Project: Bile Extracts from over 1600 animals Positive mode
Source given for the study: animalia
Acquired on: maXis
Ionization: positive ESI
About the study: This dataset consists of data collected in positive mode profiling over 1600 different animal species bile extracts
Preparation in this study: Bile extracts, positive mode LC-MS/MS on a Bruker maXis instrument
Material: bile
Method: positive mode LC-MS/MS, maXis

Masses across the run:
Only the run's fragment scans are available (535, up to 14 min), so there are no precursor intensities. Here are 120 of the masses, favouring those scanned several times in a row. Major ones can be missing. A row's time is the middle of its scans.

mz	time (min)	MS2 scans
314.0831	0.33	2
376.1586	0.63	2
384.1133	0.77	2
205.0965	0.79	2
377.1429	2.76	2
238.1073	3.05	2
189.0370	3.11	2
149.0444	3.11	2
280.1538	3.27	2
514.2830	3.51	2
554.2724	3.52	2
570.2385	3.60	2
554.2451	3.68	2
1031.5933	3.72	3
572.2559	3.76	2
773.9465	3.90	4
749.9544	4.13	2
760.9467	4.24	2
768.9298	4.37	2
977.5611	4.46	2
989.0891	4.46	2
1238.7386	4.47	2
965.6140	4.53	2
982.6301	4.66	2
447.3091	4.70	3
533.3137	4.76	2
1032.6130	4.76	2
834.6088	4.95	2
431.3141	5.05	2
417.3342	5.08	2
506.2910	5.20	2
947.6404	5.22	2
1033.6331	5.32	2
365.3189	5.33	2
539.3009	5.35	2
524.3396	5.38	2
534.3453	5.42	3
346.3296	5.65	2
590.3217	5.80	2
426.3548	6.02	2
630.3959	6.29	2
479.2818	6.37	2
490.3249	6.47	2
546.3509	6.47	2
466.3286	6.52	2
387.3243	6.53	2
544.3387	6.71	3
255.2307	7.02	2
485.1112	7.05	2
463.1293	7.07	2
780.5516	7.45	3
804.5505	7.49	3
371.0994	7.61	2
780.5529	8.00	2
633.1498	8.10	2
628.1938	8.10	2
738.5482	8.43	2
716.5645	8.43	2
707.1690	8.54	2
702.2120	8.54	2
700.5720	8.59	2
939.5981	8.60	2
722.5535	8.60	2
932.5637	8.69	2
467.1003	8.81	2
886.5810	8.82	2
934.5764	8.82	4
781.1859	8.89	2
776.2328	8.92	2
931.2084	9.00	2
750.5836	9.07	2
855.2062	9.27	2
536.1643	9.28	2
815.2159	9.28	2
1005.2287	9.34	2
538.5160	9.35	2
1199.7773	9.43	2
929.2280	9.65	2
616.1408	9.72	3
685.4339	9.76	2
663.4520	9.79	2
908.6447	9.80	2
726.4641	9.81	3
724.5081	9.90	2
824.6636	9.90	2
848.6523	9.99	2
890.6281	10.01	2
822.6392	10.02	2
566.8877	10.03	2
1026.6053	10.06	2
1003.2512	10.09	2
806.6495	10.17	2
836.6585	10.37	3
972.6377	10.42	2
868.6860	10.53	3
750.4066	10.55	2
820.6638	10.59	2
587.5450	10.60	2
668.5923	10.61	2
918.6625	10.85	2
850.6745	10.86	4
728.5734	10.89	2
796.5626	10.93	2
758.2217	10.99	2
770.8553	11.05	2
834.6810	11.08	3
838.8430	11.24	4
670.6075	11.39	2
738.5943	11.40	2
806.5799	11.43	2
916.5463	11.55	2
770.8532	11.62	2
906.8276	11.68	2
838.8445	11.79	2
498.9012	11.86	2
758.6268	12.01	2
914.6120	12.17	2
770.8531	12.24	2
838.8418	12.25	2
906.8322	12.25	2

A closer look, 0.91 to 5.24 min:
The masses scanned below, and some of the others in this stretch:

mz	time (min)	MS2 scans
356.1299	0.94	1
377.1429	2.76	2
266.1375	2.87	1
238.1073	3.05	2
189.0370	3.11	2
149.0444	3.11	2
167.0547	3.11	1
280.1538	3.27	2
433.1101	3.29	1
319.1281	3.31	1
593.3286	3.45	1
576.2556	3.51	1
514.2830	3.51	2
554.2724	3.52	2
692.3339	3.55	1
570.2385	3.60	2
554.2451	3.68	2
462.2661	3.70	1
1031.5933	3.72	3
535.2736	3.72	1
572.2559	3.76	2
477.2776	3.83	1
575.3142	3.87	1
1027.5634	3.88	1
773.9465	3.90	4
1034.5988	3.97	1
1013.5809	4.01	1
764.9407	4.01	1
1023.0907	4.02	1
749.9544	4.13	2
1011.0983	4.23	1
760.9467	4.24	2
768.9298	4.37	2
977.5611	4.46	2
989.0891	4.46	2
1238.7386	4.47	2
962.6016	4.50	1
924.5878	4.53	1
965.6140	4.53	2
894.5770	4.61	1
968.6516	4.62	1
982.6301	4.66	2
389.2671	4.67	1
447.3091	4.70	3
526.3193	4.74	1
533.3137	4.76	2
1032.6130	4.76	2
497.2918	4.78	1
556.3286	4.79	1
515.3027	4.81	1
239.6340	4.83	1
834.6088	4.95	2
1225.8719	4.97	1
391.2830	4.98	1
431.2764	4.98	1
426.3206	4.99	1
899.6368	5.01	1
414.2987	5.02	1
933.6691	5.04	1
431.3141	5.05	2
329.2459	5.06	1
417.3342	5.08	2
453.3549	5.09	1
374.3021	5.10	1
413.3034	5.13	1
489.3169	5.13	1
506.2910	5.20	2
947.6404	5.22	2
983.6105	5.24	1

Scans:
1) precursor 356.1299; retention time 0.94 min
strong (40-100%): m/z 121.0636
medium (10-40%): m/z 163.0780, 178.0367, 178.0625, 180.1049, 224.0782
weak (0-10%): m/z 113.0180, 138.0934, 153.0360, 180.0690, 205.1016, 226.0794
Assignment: Ion formula probably C16H22NO8+. This scan alone may not settle the call.
Annotated peaks: 121.0636: C8H9O+

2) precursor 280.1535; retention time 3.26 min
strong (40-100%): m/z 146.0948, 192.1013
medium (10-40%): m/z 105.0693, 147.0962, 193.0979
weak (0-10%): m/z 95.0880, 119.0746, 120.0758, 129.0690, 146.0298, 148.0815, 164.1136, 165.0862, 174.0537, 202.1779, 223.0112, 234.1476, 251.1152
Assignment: Ion formula C15H22NO4+; adduct and structure open. This scan alone may not settle the call.
Annotated peaks: 105.0693: C8H9+; 129.0690: C10H9+; 146.0948: C10H12N+; 192.1013: C11H14NO2+ loss of C4H8O2; 234.1476: C14H20NO2+ loss of CH2O2

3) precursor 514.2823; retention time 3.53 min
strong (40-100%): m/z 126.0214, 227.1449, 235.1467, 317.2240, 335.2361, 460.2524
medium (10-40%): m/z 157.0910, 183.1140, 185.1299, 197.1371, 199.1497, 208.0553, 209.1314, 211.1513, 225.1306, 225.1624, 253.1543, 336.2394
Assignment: C26H44NO7S+; most likely C26H43NO7S as [M+H]+. No structure assigned.
Chance of each structure for C26H43NO7S [M+H]+: 0.38 7-oxo-taurodeoxycholate, CC(CCC(=O)NCCS(=O)(=O)O)C1CCC2C3C(=O)CC4CC(O)CCC4(C)C3CC(O)C12C; 0.62 something else
Annotated peaks: 126.0214: C2H8NO3S+; 185.1299: C14H17+; 199.1497: C12H23S+; 209.1314: C16H17+; 211.1513: C13H23S+; 225.1624: C17H21+; 227.1449: C13H23OS+; 235.1467: C18H19+; 317.2240: C24H29+; 460.2524: C26H38NO4S+ loss of 3 H2O

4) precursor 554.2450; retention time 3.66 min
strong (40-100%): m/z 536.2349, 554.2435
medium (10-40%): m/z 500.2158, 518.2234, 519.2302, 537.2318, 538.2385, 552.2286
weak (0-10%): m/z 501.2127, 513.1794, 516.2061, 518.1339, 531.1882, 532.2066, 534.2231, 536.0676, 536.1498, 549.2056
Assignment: Candidate ion formulas, none certain: C27H37N3NaO8+, score 0.09. Mass differences fit H2O to 536.2349, 2 H2O to 518.2234.

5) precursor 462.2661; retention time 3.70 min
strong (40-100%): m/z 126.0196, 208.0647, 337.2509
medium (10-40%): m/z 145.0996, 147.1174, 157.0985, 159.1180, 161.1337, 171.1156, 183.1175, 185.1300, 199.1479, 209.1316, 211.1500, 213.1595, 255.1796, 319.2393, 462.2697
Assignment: Ion formula probably C26H40NO4S+.
Annotated peaks: 145.0996: C11H13+; 147.1174: C11H15+; 159.1180: C9H19S+; 161.1337: C9H21S+; 171.1156: C13H15+; 183.1175: C14H15+; 185.1300: C14H17+; 199.1479: C15H19+; 209.1316: C16H17+; 211.1500: C13H23S+; 319.2393: C24H31+; 337.2509: C24H33O+; 462.2697: C26H40NO4S+ precursor

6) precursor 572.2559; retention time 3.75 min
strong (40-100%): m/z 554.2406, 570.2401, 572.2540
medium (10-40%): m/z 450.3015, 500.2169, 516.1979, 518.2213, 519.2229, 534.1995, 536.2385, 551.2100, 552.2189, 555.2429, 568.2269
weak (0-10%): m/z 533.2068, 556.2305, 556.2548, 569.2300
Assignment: Mass differences fit H2O to 554.2406, 3 H2O to 518.2213.

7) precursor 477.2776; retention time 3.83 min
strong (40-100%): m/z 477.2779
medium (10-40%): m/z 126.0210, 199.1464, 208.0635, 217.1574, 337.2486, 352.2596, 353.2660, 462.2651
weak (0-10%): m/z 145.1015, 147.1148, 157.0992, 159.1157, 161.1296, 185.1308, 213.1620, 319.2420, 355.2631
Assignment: Candidate ion formulas, none certain: C26H41N2O4S+, score 0.21. Low-mass fragments fit 145.1015 C11H13+.

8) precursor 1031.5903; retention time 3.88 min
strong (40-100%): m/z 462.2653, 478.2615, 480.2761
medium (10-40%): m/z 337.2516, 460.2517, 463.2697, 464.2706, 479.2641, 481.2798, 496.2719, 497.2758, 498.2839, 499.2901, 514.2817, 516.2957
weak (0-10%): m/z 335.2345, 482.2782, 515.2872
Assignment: Ion formula C52H91N2O14S2+; adduct and structure open.

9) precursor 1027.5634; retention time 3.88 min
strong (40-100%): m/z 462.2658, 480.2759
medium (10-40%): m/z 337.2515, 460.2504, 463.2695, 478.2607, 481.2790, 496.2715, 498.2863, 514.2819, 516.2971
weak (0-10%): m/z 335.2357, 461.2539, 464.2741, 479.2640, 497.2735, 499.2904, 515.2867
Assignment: Ion formula probably C52H87N2O14S2+.

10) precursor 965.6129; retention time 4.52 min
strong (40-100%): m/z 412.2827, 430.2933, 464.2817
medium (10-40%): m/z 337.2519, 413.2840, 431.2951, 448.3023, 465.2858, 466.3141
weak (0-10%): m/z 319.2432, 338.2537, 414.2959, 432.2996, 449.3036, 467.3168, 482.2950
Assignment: Ion formula probably C53H86N2NaO12+. Another ion of the same compound would help confirm this.
Annotated peaks: 337.2519: C24H33O+; 482.2950: C22H44NO10+

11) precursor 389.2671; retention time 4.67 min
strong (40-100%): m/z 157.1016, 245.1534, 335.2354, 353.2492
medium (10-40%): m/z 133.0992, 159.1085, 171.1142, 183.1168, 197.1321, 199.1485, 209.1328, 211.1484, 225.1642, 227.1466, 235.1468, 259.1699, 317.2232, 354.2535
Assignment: Ion formula C24H37O4+; adduct and structure open.
Annotated peaks: 133.0992: C10H13+; 157.1016: C12H13+; 183.1168: C14H15+; 197.1321: C15H17+; 199.1485: C15H19+; 209.1328: C16H17+; 211.1484: C16H19+; 225.1642: C17H21+; 245.1534: C16H21O2+; 259.1699: C17H23O2+; 317.2232: C24H29+; 335.2354: C24H31O+ loss of 3 H2O

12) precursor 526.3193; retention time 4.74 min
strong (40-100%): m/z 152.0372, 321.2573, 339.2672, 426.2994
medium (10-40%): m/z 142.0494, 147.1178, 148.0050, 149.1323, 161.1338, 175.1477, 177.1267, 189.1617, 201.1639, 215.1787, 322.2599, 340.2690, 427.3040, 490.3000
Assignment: Ion formula probably C28H48NO6S+.
Chance of each structure for C28H47NO6S [M+H]+: 0.10 CC(CCC(=O)NC(CS(C)=O)C(=O)O)C1CCC2C3CCC4CC(O)CCC4(C)C3CC(O)C12C (in silico); 0.90 something else
Annotated peaks: 142.0494: C6H8NO3+; 148.0050: C4H6NO3S+; 149.1323: C11H17+; 152.0372: C4H10NO3S+; 161.1338: C9H21S+; 175.1477: C13H19+; 177.1267: C12H17O+; 189.1617: C14H21+; 201.1639: C15H21+; 215.1787: C16H23+; 321.2573: C21H37S+; 490.3000: C28H44NO4S+ loss of 2 H2O

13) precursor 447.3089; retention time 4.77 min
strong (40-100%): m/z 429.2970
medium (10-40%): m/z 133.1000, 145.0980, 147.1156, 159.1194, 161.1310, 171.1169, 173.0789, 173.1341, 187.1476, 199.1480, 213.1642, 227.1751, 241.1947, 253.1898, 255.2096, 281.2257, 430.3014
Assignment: C27H43O5+; most likely C27H46O7 as [M+H-2H2O]+. No structure assigned. Likely class: Steroids and steroid derivatives.
Annotated peaks: 133.1000: C10H13+; 147.1156: C11H15+; 161.1310: C12H17+; 171.1169: C13H15+; 173.0789: C8H13O4+; 187.1476: C14H19+; 199.1480: C15H19+; 213.1642: C16H21+; 241.1947: C18H25+; 255.2096: C19H27+; 281.2257: C21H29+; 429.2970: C27H41O4+ loss of H2O

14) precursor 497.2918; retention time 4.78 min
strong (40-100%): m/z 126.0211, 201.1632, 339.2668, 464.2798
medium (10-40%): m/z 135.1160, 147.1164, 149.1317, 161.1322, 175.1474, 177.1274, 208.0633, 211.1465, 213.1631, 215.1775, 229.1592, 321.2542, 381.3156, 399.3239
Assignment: C27H45O6S+; most likely C27H48O8S as [M+H-2H2O]+. No structure assigned. This scan alone may not settle the call.
Chance of each structure for C27H48O8S [M+H-2H2O]+: 0.04 CC(COS(=O)(=O)O)C(O)CCC(C)C1CCC2C3C(O)CC4CC(O)CCC4(C)C3CC(O)C12C; 0.04 CC(CO)C(CCC(C)C1CCC2C3C(O)CC4CC(O)CCC4(C)C3CC(O)C12C)OS(=O)(=O)O (in silico); 0.03 5b-Cyprinol sulfate, CC(CCCC(CO)COS(=O)(=O)O)C1CCC2C3C(O)CC4CC(O)CCC4(C)C3CC(O)C12C; 0.89 something else
Annotated peaks: 135.1160: C10H15+; 147.1164: C11H15+; 149.1317: C11H17+; 161.1322: C12H17+; 175.1474: C13H19+; 177.1274: C12H17O+; 201.1632: C15H21+; 211.1465: C16H19+; 213.1631: C16H21+; 215.1775: C16H23+; 321.2542: C24H33+; 339.2668: C24H35O+; 381.3156: C24H45OS+; 399.3239: C27H43O2+ loss of H2O4S

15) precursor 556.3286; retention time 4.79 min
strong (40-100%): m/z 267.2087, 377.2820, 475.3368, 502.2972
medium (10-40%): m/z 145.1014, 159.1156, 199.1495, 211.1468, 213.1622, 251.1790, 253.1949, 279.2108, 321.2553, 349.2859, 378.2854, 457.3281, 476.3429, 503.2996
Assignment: Tentatively CC(CCC(O)C(C)C(=O)NCCS(=O)(=O)O)C1CCC2C3C(O)CC4CC(O)CCC4(C)C3CC(O)C12C or a related isomer (C29H51NO8S, [M+H-H2O]+). Likely class: Steroids and steroid derivatives. This scan alone may not settle the call.
Annotated peaks: 145.1014: C11H13+; 159.1156: C12H15+; 199.1495: C12H23S+; 211.1468: C16H19+; 213.1622: C16H21+; 251.1790: C19H23+; 253.1949: C19H25+; 267.2087: C20H27+; 349.2859: C26H37+; 457.3281: C29H45O4+; 475.3368: C29H47O5+ loss of H3NO2S; 502.2972: C29H44NO4S+ loss of 3 H2O

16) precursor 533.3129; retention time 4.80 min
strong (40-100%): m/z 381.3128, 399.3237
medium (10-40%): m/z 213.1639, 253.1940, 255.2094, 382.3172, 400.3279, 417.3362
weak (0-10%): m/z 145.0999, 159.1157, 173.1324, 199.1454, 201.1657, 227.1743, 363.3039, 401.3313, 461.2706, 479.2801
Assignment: Appears at about the same time as scan 14, and together they fit one molecule, C27H48O8S, as [M+H-2H2O]+ there and [M+H]+ here. [M+H]+ of C27H48O8S; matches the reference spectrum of CC(CCCC(C)(O)COS(=O)(=O)O)C1CCC2C3C(O)CC4CC(O)CCC4(C)C3CC(O)C12C. A positional isomer or stereoisomer could give the same spectrum.
Annotated peaks: 145.0999: C11H13+; 159.1157: C12H15+; 173.1324: C13H17+; 199.1454: C15H19+; 201.1657: C12H25S+; 213.1639: C16H21+; 253.1940: C19H25+; 255.2094: C19H27+; 363.3039: C24H43S+; 399.3237: C24H47O2S+; 417.3362: C24H49O3S+; 461.2706: C27H41O4S+; 479.2801: C27H43O5S+ loss of 3 H2O

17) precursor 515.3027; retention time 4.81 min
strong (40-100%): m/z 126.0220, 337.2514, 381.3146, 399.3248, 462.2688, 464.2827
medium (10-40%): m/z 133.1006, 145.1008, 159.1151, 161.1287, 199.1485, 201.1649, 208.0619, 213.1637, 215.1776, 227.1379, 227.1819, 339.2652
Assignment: Elutes with scan 14, and together they fit one molecule, C27H48O8S, as [M+H-2H2O]+ there and [M+H-H2O]+ here. So this ion is probably C27H47O7S+.
Annotated peaks: 133.1006: C10H13+; 145.1008: C11H13+; 159.1151: C12H15+; 199.1485: C15H19+; 201.1649: C12H25S+; 213.1637: C16H21+; 215.1776: C16H23+; 227.1819: C14H27S+; 339.2652: C24H35O+; 381.3146: C24H45OS+; 399.3248: C24H47O2S+

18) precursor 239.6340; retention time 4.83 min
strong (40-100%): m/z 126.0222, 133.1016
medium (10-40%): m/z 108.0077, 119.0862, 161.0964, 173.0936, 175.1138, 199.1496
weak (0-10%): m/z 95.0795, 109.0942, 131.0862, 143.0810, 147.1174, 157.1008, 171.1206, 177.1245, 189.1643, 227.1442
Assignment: Unassigned.

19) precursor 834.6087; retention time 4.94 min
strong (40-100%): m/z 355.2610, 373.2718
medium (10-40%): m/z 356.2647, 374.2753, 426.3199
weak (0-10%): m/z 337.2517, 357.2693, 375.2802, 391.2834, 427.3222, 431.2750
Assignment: Ion formula C48H84NO10+; adduct and structure open.
Annotated peaks: 337.2517: C24H33O+; 355.2610: C24H35O2+; 373.2718: C24H37O3+; 391.2834: C24H39O4+; 426.3199: C24H44NO5+

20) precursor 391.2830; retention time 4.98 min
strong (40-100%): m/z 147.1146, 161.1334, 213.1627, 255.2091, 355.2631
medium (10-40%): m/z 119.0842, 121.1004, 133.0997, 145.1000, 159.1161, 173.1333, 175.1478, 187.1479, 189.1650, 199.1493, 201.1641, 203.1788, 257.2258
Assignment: C24H39O4+; most likely C24H40O5 as [M+H-H2O]+. No structure assigned.
Chance of each structure: 0.16 3alpha,12alpha-Dihydroxy-5beta-chol-8-en-24-oic Acid, CC(CCC(=O)O)C1CCC2C3=C(CC(O)C21C)C1(C)CCC(O)CC1CC3 as [M+H]+; 0.10 cholic acid, CC(CCC(=O)O)C1CCC2C3C(O)CC4CC(O)CCC4(C)C3CC(O)C12C as [M+H-H2O]+; 0.03 avicholic acid, CC(CCC(=O)O)C1C(O)CC2C3C(O)CC4CC(O)CCC4(C)C3CCC21C as [M+H-H2O]+; 0.71 something else
Annotated peaks: 119.0842: C9H11+; 121.1004: C9H13+; 133.0997: C10H13+; 145.1000: C11H13+; 159.1161: C12H15+; 175.1478: C13H19+; 187.1479: C14H19+; 201.1641: C15H21+; 203.1788: C15H23+; 213.1627: C16H21+; 255.2091: C19H27+; 257.2258: C19H29+; 355.2631: C24H35O2+ loss of 2 H2O

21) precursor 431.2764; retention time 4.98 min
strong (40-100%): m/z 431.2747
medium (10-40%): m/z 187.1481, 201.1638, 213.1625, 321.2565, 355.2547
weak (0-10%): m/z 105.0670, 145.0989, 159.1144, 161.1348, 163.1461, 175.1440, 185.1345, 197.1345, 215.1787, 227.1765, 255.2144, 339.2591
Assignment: Ion formula probably C24H40NaO5+.
Annotated peaks: 187.1481: C14H19+; 201.1638: C15H21+; 213.1625: C16H21+; 215.1787: C16H23+; 431.2747: C24H40NaO5+ precursor

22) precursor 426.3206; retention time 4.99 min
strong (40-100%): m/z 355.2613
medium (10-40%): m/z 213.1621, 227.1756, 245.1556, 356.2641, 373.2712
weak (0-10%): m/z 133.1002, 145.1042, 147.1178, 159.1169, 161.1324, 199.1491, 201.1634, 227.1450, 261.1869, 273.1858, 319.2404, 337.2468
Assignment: C24H44NO5+; most likely C24H40O5 as [M+NH4]+. No structure assigned. This scan alone may not settle the call.
Chance of each structure for C24H40O5 [M+NH4]+: 0.25 Muricholic acid, CC(CCC(=O)O)C1CCC2C3C(O)C(O)C4CC(O)CCC4(C)C3CCC12C; 0.12 cholic acid, CC(CCC(=O)O)C1CCC2C3C(O)CC4CC(O)CCC4(C)C3CC(O)C12C; 0.04 CC(CCC(=O)O)C1CC(O)C2C3CCC4CC(O)CCC4(C)C3C(O)CC12C; 0.59 something else
Annotated peaks: 133.1002: C10H13+; 159.1169: C12H15+; 161.1324: C12H17+; 201.1634: C15H21+; 213.1621: C16H21+; 355.2613: C24H35O2+; 373.2712: C24H37O3+ loss of 2 H2O + NH3

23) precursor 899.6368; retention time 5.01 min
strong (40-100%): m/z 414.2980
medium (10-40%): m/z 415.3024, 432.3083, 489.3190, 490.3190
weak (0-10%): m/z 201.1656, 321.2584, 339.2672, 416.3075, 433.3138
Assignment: Ion formula C52H87N2O10+; adduct and structure open.
Annotated peaks: 339.2672: C24H35O+; 414.2980: C26H40NO3+; 432.3083: C26H42NO4+

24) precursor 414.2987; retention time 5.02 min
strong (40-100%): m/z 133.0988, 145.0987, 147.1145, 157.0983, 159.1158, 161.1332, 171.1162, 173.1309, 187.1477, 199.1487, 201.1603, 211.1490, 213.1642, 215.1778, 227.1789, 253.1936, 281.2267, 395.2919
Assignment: [M+H-2H2O]+ of C26H43NO5; best candidate, uncertain: glycodeoxycholic acid, CC(CCC(=O)NCC(=O)O)C1CCC2C3CCC4CC(O)CCC4(C)C3CC(O)C12C. This scan alone may not settle the call.
Chance of each structure for C26H43NO5 [M+H-2H2O]+: 0.51 glycodeoxycholic acid, CC(CCC(=O)NCC(=O)O)C1CCC2C3CCC4CC(O)CCC4(C)C3CC(O)C12C; 0.06 Glycoursodeoxycholic acid, CC(CCC(=O)NCC(=O)O)C1CCC2C3C(O)CC4CC(O)CCC4(C)C3CCC12C; 0.43 something else
Annotated peaks: 159.1158: C12H15+; 171.1162: C13H15+; 173.1309: C13H17+; 187.1477: C14H19+; 199.1487: C15H19+; 211.1490: C16H19+; 213.1642: C16H21+; 215.1778: C16H23+; 227.1789: C17H23+; 253.1936: C19H25+; 281.2267: C21H29+

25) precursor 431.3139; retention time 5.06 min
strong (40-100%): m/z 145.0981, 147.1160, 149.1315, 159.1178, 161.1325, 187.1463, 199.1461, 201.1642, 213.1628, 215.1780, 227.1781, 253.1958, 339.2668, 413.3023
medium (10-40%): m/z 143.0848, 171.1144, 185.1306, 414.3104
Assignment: Ion formula C27H43O4+; adduct and structure open. This scan alone may not settle the call.
Annotated peaks: 143.0848: C11H11+; 147.1160: C11H15+; 149.1315: C11H17+; 161.1325: C12H17+; 171.1144: C13H15+; 185.1306: C14H17+; 187.1463: C14H19+; 199.1461: C15H19+; 201.1642: C15H21+; 213.1628: C16H21+; 215.1780: C16H23+; 227.1781: C17H23+; 253.1958: C19H25+; 339.2668: C24H35O+ loss of C3H8O3; 413.3023: C27H41O3+ loss of H2O

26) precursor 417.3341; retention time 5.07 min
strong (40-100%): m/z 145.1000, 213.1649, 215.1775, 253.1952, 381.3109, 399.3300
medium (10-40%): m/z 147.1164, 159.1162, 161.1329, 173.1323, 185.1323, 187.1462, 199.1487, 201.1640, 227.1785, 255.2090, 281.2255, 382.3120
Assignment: Ion formula C27H45O3+; adduct and structure open. May be an in-source fragment.
Annotated peaks: 145.1000: C11H13+; 147.1164: C11H15+; 159.1162: C12H15+; 161.1329: C12H17+; 173.1323: C13H17+; 185.1323: C14H17+; 187.1462: C14H19+; 199.1487: C15H19+; 201.1640: C15H21+; 215.1775: C16H23+; 227.1785: C17H23+; 255.2090: C19H27+; 381.3109: C27H41O+ loss of 2 H2O

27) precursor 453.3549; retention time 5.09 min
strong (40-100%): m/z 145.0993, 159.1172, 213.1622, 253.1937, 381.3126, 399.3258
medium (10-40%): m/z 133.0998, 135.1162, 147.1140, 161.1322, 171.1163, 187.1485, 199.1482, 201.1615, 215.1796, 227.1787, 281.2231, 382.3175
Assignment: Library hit: CC(CO)C(O)CCC(C)C1CCC2C3C(O)CC4CC(O)CCC4(C)C3CC(O)C12C; C27H48O5; [M+H]+. Could also be 5beta-Bufol (CC(CCCC(C)(O)CO)C1CCC2C3C(O)CC4CC(O)CCC4(C)C3CC(O)C12C).
Annotated peaks: 133.0998: C10H13+; 135.1162: C10H15+; 145.0993: C11H13+; 159.1172: C12H15+; 161.1322: C12H17+; 171.1163: C13H15+; 187.1485: C14H19+; 199.1482: C15H19+; 201.1615: C15H21+; 213.1622: C16H21+; 215.1796: C16H23+; 227.1787: C17H23+; 381.3126: C27H41O+; 399.3258: C27H43O2+ loss of 3 H2O

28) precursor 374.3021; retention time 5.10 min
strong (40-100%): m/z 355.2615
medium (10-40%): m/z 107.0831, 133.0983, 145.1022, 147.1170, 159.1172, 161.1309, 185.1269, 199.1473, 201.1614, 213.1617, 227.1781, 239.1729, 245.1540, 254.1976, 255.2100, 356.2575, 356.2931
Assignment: Ion formula probably C24H40NO2+. Another ion of the same compound would help confirm this.
Annotated peaks: 147.1170: C11H15+; 159.1172: C12H15+; 161.1309: C12H17+; 199.1473: C15H19+; 201.1614: C15H21+; 213.1617: C16H21+; 227.1781: C17H23+; 245.1540: C16H21O2+; 255.2100: C19H27+; 356.2931: C24H38NO+ loss of H2O

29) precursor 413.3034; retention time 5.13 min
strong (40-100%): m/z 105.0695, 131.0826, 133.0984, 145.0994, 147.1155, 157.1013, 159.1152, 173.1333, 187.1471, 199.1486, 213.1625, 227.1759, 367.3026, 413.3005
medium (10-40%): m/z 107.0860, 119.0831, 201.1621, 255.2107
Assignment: C27H41O3+; most likely C27H44O5 as [M+H-2H2O]+. No structure assigned.
Annotated peaks: 105.0695: C8H9+; 107.0860: C8H11+; 145.0994: C11H13+; 147.1155: C11H15+; 157.1013: C12H13+; 159.1152: C12H15+; 187.1471: C14H19+; 199.1486: C15H19+; 201.1621: C15H21+; 213.1625: C16H21+; 255.2107: C19H27+; 413.3005: C27H41O3+ precursor

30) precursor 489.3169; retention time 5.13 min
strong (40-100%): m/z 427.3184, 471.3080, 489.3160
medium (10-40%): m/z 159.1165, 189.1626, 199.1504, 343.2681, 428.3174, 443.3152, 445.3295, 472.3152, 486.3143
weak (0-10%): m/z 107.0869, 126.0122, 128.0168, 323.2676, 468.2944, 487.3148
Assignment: C27H46NaO6+; most likely C27H46O6 as [M+Na]+. No structure assigned. Likely class: Steroids and steroid derivatives. This scan alone may not settle the call.
Chance of each structure for C27H46O6 [M+Na]+: 0.07 CC(CCC(O)C(C)C(=O)O)C1CCC2C3C(O)CC4CC(O)CCC4(C)C3CC(O)C12C; 0.05 CC(CCCC(C)(O)C(=O)O)C1CCC2C3C(O)CC4CC(O)CCC4(C)C3CC(O)C12C; 0.88 something else
Annotated peaks: 159.1165: C12H15+; 189.1626: C14H21+; 427.3184: C26H44NaO3+ loss of CH2O3; 445.3295: C26H46NaO4+ loss of CO2; 471.3080: C27H44NaO5+ loss of H2O; 489.3160: C27H46NaO6+ precursor

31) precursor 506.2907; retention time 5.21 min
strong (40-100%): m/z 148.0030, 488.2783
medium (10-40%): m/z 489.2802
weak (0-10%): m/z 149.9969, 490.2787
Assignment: C26H45NNaO5S+; most likely C26H45NO5S as [M+Na]+. No structure assigned. Likely class: Steroids and steroid derivatives.
Chance of each structure for C26H45NO5S [M+Na]+: 0.08 CC(CCC(=O)NCCS(=O)(=O)O)C1CCC2C3C(O)CC4CCCCC4(C)C3CCC12C; 0.04 CC(CCC(=O)NCCS(=O)(=O)O)C1CCC2C3CCC4CC(O)CCC4(C)C3CC(C)C12; 0.88 something else
Annotated peaks: 488.2783: C26H43NNaO4S+ loss of H2O

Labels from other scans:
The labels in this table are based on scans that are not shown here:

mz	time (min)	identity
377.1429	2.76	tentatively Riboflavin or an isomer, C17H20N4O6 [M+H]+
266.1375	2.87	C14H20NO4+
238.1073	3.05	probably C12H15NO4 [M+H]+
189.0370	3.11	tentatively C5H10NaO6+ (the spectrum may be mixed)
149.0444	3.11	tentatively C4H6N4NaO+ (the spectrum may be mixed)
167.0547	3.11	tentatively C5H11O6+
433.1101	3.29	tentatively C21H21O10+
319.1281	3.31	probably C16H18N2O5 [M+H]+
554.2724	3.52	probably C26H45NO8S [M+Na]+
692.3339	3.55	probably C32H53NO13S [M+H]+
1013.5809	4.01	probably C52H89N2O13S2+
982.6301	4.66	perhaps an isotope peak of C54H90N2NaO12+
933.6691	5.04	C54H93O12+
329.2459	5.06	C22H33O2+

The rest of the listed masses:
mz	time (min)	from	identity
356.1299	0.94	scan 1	tentatively C16H22NO8+
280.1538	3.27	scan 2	probably C15H22NO4+
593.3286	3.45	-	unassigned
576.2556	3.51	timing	probably [M+2Na-H]+ of the molecule that gives 554.2724 (C26H45NO8S)
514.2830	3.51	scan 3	probably C26H43NO7S [M+H]+
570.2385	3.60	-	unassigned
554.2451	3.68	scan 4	unassigned
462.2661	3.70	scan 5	tentatively C26H40NO4S+
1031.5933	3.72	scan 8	C52H91N2O14S2+
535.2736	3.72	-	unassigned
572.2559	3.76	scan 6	unassigned
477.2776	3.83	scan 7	unassigned
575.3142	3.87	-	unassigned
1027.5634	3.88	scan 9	tentatively C52H87N2O14S2+
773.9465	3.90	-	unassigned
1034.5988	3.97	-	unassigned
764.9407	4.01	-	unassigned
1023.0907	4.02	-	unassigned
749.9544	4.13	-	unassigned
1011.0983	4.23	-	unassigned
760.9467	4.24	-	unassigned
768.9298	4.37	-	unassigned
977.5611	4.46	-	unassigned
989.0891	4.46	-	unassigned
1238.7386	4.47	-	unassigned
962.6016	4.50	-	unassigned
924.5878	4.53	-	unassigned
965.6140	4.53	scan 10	tentatively C53H86N2NaO12+
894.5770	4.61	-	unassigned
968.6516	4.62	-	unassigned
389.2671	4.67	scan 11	C24H37O4+
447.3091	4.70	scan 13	probably C27H46O7 [M+H-2H2O]+
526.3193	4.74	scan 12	tentatively C28H48NO6S+
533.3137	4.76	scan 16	putatively CC(CCCC(C)(O)COS(=O)(=O)O)C1CCC2C3C(O)CC4CC(O)CCC4(C)C3CC(O)C12C, C27H48O8S [M+H]+
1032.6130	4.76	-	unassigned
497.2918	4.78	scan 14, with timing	probably [M+H-2H2O]+ of the molecule that gives 533.3137 (C27H48O8S)
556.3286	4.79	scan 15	tentatively CC(CCC(O)C(C)C(=O)NCCS(=O)(=O)O)C1CCC2C3C(O)CC4CC(O)CCC4(C)C3CC(O)C12C or an isomer, C29H51NO8S [M+H-H2O]+
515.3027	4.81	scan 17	C27H47O7S+
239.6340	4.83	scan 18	unassigned
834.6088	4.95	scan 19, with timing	probably [2M+NH4]+ of the molecule that gives 426.3206 (C24H40O5)
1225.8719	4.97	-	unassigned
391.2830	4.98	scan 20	probably C24H40O5 [M+H-H2O]+
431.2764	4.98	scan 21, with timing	probably [M+Na]+ of the molecule that gives 426.3206 (C24H40O5)
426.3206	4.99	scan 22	probably C24H40O5 [M+NH4]+
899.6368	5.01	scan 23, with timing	probably [2M+H]+ of the molecule that gives 414.2987 (tentatively glycodeoxycholic acid)
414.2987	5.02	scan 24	tentatively glycodeoxycholic acid, C26H43NO5 [M+H-2H2O]+
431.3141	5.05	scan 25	probably C27H43O4+
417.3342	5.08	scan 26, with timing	probably [M+H-2H2O]+ of the molecule that gives 453.3549 (C27H48O5)
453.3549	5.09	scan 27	putatively CC(CO)C(O)CCC(C)C1CCC2C3C(O)CC4CC(O)CCC4(C)C3CC(O)C12C or an isomer, C27H48O5 [M+H]+
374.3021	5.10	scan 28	tentatively C24H40NO2+
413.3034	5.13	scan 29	probably C27H44O5 [M+H-2H2O]+
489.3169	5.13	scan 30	probably C27H46O6 [M+Na]+
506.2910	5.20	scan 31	probably C26H45NO5S [M+Na]+
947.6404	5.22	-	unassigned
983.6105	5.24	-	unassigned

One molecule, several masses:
- At 3.52 min, 2 masses probably come from one molecule, C26H45NO8S: 554.2724 [M+Na]+ and 576.2556 [M+2Na-H]+.
- At 4.76 min, 2 masses probably come from one molecule, putatively CC(CCCC(C)(O)COS(=O)(=O)O)C1CCC2C3C(O)CC4CC(O)CCC4(C)C3CC(O)C12C (C27H48O8S): 533.3137 [M+H]+ and 497.2918 [M+H-2H2O]+.
- At 4.99 min, 3 masses probably come from one molecule, C24H40O5: 426.3206 [M+NH4]+, 431.2764 [M+Na]+ and 834.6088 [2M+NH4]+.
- At 5.02 min, 2 masses probably come from one molecule, tentatively glycodeoxycholic acid (C26H43NO5): 414.2987 [M+H-2H2O]+ and 899.6368 [2M+H]+.
- At 5.09 min, 2 masses probably come from one molecule, putatively CC(CO)C(O)CCC(C)C1CCC2C3C(O)CC4CC(O)CCC4(C)C3CC(O)C12C or an isomer (C27H48O5): 453.3549 [M+H]+ and 417.3342 [M+H-2H2O]+.